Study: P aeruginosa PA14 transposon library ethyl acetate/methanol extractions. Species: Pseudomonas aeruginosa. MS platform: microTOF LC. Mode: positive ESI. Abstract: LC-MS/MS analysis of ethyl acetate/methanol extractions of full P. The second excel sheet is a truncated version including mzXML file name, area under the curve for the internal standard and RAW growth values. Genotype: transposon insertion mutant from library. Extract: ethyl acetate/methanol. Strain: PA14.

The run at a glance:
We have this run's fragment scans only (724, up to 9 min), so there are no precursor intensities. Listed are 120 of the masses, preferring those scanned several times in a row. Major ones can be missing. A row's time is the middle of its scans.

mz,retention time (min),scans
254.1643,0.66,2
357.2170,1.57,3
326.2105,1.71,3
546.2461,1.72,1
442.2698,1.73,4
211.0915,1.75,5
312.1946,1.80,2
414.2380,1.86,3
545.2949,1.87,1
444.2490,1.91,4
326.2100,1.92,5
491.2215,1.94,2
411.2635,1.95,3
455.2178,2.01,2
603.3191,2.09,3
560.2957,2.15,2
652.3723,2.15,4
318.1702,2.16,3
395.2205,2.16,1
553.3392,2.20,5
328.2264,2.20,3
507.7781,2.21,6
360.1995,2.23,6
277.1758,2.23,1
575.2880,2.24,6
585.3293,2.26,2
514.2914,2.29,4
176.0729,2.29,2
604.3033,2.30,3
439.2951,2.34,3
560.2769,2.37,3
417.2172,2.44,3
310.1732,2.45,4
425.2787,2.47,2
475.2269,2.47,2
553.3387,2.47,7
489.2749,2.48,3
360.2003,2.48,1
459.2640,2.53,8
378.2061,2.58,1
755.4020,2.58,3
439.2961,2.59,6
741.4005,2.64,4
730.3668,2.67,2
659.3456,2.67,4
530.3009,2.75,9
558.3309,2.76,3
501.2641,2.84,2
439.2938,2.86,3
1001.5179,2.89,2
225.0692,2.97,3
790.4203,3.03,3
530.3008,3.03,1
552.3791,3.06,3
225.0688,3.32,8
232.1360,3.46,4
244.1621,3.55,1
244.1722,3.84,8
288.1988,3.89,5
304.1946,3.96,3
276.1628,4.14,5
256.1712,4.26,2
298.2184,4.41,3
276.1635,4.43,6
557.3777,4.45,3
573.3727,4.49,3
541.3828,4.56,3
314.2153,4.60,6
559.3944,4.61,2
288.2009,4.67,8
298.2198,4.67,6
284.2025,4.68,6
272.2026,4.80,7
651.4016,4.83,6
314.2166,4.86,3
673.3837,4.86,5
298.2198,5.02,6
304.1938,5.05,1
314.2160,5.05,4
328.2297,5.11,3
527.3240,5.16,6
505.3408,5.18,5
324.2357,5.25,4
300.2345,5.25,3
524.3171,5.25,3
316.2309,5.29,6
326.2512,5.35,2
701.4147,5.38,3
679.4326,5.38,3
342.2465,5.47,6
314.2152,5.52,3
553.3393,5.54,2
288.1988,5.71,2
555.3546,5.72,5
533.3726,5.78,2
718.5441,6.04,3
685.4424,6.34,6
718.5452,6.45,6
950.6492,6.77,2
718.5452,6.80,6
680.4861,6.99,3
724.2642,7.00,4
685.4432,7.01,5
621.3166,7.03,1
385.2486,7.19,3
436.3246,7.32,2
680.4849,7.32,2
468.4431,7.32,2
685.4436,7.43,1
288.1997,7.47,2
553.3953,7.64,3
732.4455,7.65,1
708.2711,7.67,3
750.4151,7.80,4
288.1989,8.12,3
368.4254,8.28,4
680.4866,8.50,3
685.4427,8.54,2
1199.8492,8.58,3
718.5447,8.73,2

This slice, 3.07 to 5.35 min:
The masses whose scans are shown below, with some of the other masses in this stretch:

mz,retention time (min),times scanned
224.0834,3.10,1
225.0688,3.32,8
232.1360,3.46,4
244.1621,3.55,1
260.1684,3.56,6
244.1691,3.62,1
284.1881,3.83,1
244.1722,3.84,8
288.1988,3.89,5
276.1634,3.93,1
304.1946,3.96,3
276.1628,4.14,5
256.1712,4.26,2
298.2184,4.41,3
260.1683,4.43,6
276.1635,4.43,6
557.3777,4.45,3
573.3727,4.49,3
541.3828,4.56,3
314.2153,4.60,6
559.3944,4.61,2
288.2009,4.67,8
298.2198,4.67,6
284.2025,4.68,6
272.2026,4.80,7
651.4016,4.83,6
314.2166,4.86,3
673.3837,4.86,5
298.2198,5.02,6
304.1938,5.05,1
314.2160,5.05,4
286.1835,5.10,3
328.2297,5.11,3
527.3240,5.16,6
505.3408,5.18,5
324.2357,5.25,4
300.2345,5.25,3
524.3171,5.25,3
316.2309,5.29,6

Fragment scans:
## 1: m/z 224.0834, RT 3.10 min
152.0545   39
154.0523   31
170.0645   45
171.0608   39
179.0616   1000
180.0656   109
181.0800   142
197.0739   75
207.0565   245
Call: Likely formula C13H9N3O ([M+H]+, ion C13H10N3O+).
Peaks:
207.0565 C13H7N2O+ (NH3 lost)
179.0616 C12H7N2+ (CH3NO lost)
Chance of each structure for C13H9N3O [M+H]+:
phenazine-1-carboxamide, NC(=O)c1cccc2nc3ccccc3nc12 44%
other 56%

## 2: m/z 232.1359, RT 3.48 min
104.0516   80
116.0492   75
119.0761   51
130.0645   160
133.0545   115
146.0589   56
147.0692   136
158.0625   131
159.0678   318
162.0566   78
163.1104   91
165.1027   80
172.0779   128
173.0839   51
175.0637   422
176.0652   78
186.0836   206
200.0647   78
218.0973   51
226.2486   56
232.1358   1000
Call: Likely formula C14H17NO2 ([M+H]+, ion C14H18NO2+). Class: Quinolines and derivatives. This scan alone may not settle the call.
Peaks:
232.1358 precursor
163.1104 C11H15O+ (C3H3NO lost)
162.0566 C9H8NO2+ (C5H10 lost)
146.0589 C9H8NO+ (C5H10O lost)
130.0645 C9H8N+
116.0492 C8H6N+
Chance of each structure for C14H17NO2 [M+H]+:
1-hydroxy-2-pentylquinolin-4-one, CCCCCc1cc(=O)c2ccccc2n1O 45%
other 55%

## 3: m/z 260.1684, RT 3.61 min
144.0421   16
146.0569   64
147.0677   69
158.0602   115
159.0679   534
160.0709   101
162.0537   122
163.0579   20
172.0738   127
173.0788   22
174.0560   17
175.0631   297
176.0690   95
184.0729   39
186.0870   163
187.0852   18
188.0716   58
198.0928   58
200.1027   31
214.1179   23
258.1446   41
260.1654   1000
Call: Likely calcium adduct ion: CaC15H26N+.

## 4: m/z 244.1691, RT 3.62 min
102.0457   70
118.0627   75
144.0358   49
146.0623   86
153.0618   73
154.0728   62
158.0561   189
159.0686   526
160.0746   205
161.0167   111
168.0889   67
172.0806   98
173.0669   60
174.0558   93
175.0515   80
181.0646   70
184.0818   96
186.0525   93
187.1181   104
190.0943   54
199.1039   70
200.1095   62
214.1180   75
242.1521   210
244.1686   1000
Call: The ion is C16H22NO+.

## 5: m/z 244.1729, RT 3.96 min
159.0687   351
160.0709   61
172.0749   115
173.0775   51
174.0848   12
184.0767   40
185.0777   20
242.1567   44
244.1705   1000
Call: [M+H]+ of C16H21NO, probably HHQ, CCCCCCCc1cc(=O)c2ccccc2[nH]1. Class: Quinolines and derivatives. This scan alone may not settle the call.
Peaks:
244.1705 precursor
172.0749 C11H10NO+ from *CCc1cc(=O)c2ccccc2[nH]1
Chance of each structure for C16H21NO [M+H]+:
HHQ, CCCCCCCc1cc(=O)c2ccccc2[nH]1 88%
other 12%

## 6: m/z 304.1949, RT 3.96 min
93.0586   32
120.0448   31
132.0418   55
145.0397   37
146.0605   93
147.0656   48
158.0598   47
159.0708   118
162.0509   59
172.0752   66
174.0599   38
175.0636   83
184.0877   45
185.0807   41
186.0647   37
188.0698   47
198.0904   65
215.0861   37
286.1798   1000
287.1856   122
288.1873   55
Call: Ion formula probably C18H26NO3+. This scan alone may not settle the call.
Peaks:
286.1798 C18H24NO2+ (H2O lost)
188.0698 C11H10NO2+
172.0752 C11H10NO+
158.0598 C10H8NO+
146.0605 C9H8NO+

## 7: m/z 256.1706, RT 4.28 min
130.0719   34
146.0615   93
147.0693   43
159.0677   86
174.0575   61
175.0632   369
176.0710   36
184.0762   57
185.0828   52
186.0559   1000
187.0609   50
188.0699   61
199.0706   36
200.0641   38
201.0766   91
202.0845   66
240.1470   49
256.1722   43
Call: Ion formula probably C17H22NO+. This scan alone may not settle the call. Much of the strong signal is not assigned to this ion.

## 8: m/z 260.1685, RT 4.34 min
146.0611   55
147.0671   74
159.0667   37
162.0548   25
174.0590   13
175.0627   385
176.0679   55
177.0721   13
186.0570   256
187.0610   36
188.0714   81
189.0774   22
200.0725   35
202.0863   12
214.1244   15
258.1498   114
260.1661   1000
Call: Likely formula C16H21NO2 ([M+H]+, ion C16H22NO2+).
Peaks:
260.1661 precursor
188.0714 C11H10NO2+ (C5H12 lost)
162.0548 C9H8NO2+ (C7H14 lost)
146.0611 C9H8NO+
Chance of each structure for C16H21NO2 [M+H]+:
2-heptyl-3-hydroxy-4(1H)-Quinolone, CCCCCCCc1nc2ccccc2c(O)c1O 24%
other 76%

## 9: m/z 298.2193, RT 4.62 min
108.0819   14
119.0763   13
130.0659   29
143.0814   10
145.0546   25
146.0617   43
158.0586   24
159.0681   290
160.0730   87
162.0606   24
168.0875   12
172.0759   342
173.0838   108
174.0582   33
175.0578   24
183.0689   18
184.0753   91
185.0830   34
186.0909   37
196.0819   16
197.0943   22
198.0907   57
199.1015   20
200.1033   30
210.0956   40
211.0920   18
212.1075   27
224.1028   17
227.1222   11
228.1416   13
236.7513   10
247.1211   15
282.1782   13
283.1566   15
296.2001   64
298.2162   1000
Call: Ion formula probably C20H28NO+. This scan alone may not settle the call.
Peaks:
298.2162 precursor
212.1075 C14H14NO+ (C6H14 lost)
198.0907 C13H12NO+
197.0943 C14H13O+
186.0909 C12H12NO+
184.0753 C12H10NO+
172.0759 C11H10NO+
158.0586 C10H8NO+
146.0617 C9H8NO+
130.0659 C9H8N+
108.0819 C7H10N+

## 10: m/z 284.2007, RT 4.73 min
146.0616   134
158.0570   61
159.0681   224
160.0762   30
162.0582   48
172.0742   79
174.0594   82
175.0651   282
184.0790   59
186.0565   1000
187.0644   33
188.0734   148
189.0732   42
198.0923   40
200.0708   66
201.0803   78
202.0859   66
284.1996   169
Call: Likely calcium adduct ion: CaC13H30N3O+.

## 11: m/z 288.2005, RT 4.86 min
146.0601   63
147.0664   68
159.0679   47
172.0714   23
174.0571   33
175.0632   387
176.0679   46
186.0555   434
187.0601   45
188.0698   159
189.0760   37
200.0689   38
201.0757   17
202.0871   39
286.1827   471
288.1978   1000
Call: Likely calcium adduct ion: CaC17H30N+.

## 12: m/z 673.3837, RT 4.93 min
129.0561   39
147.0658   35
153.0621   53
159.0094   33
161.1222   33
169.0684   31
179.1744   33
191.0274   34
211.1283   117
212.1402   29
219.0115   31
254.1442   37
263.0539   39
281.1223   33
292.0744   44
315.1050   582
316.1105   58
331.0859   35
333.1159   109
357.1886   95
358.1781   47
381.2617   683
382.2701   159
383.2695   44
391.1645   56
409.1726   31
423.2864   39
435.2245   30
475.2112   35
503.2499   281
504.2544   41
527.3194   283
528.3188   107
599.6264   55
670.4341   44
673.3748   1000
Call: [M+Na]+ of C32H58O13; a weak lead is Rha-Rha-C10-C10, CCCCCCCC(CC(=O)O)OC(=O)CC(CCCCCCC)OC1OC(C)C(O)C(O)C1OC1OC(C)C(O)C(O)C1O or something close to it. Class: Fatty Acyls.
Peaks:
673.3748 precursor
527.3194 C26H48NaO9+
475.2112 C20H36NaO11+
331.0859 C10H19O12+
281.1223 C11H21O8+
211.1283 C10H20NaO3+
147.0658 C6H11O4+
129.0561 C6H9O3+

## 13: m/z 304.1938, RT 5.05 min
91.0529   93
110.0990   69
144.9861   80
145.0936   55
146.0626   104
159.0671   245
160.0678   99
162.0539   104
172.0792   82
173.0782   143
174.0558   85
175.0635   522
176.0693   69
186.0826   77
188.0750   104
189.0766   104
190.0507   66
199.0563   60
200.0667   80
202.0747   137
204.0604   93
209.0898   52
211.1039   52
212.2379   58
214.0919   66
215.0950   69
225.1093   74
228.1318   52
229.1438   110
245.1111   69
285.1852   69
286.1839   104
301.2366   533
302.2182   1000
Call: Ion formula probably C18H26NO3+. This scan alone may not settle the call. Much of the strong signal is not assigned to this ion.

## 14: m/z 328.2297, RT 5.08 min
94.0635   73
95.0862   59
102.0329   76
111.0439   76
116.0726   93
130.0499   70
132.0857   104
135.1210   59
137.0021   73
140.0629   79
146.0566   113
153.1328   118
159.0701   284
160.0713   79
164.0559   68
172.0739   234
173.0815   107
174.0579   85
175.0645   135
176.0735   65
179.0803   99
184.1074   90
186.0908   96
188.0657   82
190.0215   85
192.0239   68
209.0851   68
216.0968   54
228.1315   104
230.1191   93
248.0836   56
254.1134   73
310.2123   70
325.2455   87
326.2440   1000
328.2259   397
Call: Ion formula probably C21H30NO2+. This scan alone may not settle the call. Much of the strong signal is not assigned to this ion.

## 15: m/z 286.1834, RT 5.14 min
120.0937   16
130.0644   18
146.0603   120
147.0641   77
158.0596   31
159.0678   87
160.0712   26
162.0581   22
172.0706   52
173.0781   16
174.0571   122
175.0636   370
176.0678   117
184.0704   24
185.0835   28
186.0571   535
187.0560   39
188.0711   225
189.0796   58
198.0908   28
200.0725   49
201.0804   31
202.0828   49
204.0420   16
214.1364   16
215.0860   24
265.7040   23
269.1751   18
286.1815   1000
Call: Likely calcium adduct ion: CaC17H28N+.

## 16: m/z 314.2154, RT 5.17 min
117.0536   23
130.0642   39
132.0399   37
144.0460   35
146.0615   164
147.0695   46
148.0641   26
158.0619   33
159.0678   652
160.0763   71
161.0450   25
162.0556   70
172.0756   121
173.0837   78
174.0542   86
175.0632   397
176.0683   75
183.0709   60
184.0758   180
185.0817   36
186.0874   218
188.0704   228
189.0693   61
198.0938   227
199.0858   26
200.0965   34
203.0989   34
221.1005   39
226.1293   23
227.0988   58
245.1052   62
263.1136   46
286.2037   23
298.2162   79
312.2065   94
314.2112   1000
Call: Likely formula C20H27NO2 ([M+H]+, ion C20H28NO2+).
Peaks:
188.0704 C11H10NO2+
184.0758 C12H10NO+
174.0542 C10H8NO2+
172.0756 C11H10NO+
162.0556 C9H8NO2+
160.0763 C10H10NO+
146.0615 C9H8NO+
144.0460 C9H6NO+
130.0642 C9H8N+

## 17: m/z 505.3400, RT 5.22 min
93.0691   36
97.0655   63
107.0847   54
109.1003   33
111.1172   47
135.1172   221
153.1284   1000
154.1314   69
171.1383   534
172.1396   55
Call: Likely Rha-C10-C10, CCCCCCCC(CC(=O)O)OC(=O)CC(CCCCCCC)OC1OC(C)C(O)C(O)C1O or a close isomer (C26H48O9, [M+H]+). Class: Fatty Acyls.
Peaks:
171.1383 C10H19O2+
153.1284 C10H17O+
135.1172 C10H15+
111.1172 C8H15+
107.0847 C8H11+
97.0655 C6H9O+

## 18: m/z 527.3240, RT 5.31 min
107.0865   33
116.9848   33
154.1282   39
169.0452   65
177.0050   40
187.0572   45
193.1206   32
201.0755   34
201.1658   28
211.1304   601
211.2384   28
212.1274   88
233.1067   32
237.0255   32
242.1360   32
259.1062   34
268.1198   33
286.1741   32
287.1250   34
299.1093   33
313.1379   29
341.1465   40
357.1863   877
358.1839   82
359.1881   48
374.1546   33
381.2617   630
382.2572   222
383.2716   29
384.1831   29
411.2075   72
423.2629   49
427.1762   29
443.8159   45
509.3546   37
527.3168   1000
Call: Comes out with scan 17, and together they fit one molecule, C26H48O9, as [M+H]+ there and [M+Na]+ here. Likely Rha-C10-C10, CCCCCCCC(CC(=O)O)OC(=O)CC(CCCCCCC)OC1OC(C)C(O)C(O)C1O or a close isomer (C26H48O9, [M+Na]+). Class: Fatty Acyls.
Peaks:
527.3168 precursor
423.2629 C20H39O9+
381.2617 C20H38NaO5+
357.1863 C16H30NaO7+
187.0572 C6H12NaO5+
177.0050 C5H5O7+
169.0452 C6H10NaO4+

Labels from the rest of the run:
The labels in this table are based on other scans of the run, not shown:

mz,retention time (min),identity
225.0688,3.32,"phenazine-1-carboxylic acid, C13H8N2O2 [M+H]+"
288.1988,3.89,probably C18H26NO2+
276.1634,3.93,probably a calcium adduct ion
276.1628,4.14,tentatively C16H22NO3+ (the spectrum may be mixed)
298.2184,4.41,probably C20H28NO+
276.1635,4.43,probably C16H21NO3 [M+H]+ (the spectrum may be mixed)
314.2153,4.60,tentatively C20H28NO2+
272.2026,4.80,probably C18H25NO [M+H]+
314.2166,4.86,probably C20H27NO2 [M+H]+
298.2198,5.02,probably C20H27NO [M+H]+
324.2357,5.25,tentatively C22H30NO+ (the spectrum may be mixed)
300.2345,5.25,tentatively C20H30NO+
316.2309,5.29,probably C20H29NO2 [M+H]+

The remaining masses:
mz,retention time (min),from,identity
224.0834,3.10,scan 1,probably C13H9N3O [M+H]+
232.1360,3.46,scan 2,probably C14H17NO2 [M+H]+
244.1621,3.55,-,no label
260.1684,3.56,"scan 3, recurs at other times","probably a calcium adduct ion (perhaps background, or a peak's tail)"
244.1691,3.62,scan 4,probably C16H22NO+
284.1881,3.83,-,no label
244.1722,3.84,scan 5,"likely HHQ, C16H21NO [M+H]+"
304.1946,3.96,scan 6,tentatively C18H26NO3+
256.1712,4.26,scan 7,tentatively C17H22NO+ (the spectrum may be mixed)
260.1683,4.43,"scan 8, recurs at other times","probably C16H21NO2 [M+H]+ (perhaps background, or a peak's tail)"
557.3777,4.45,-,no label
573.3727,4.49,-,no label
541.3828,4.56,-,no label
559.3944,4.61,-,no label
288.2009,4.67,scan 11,probably a calcium adduct ion
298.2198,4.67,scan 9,tentatively C20H28NO+
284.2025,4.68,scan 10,probably a calcium adduct ion
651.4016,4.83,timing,probably [M+H]+ of the molecule that gives 673.3837 (tentatively Rha-Rha-C10-C10 or an isomer)
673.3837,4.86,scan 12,"tentatively Rha-Rha-C10-C10 or an isomer, C32H58O13 [M+Na]+"
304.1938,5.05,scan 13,tentatively C18H26NO3+ (the spectrum may be mixed)
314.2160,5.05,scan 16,probably C20H27NO2 [M+H]+
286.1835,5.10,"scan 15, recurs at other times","probably a calcium adduct ion (perhaps background, or a peak's tail)"
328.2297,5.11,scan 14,tentatively C21H30NO2+ (the spectrum may be mixed)
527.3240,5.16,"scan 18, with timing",probably [M+Na]+ of the molecule that gives 505.3408 (likely Rha-C10-C10 or an isomer)
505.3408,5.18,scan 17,"likely Rha-C10-C10 or an isomer, C26H48O9 [M+H]+"
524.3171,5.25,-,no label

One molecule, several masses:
- At 4.86 min, 2 masses probably come from one molecule, tentatively Rha-Rha-C10-C10 or an isomer (C32H58O13): 673.3837 [M+Na]+ and 651.4016 [M+H]+.
- At 5.18 min, 2 masses probably come from one molecule, likely Rha-C10-C10 or an isomer (C26H48O9): 505.3408 [M+H]+ and 527.3240 [M+Na]+.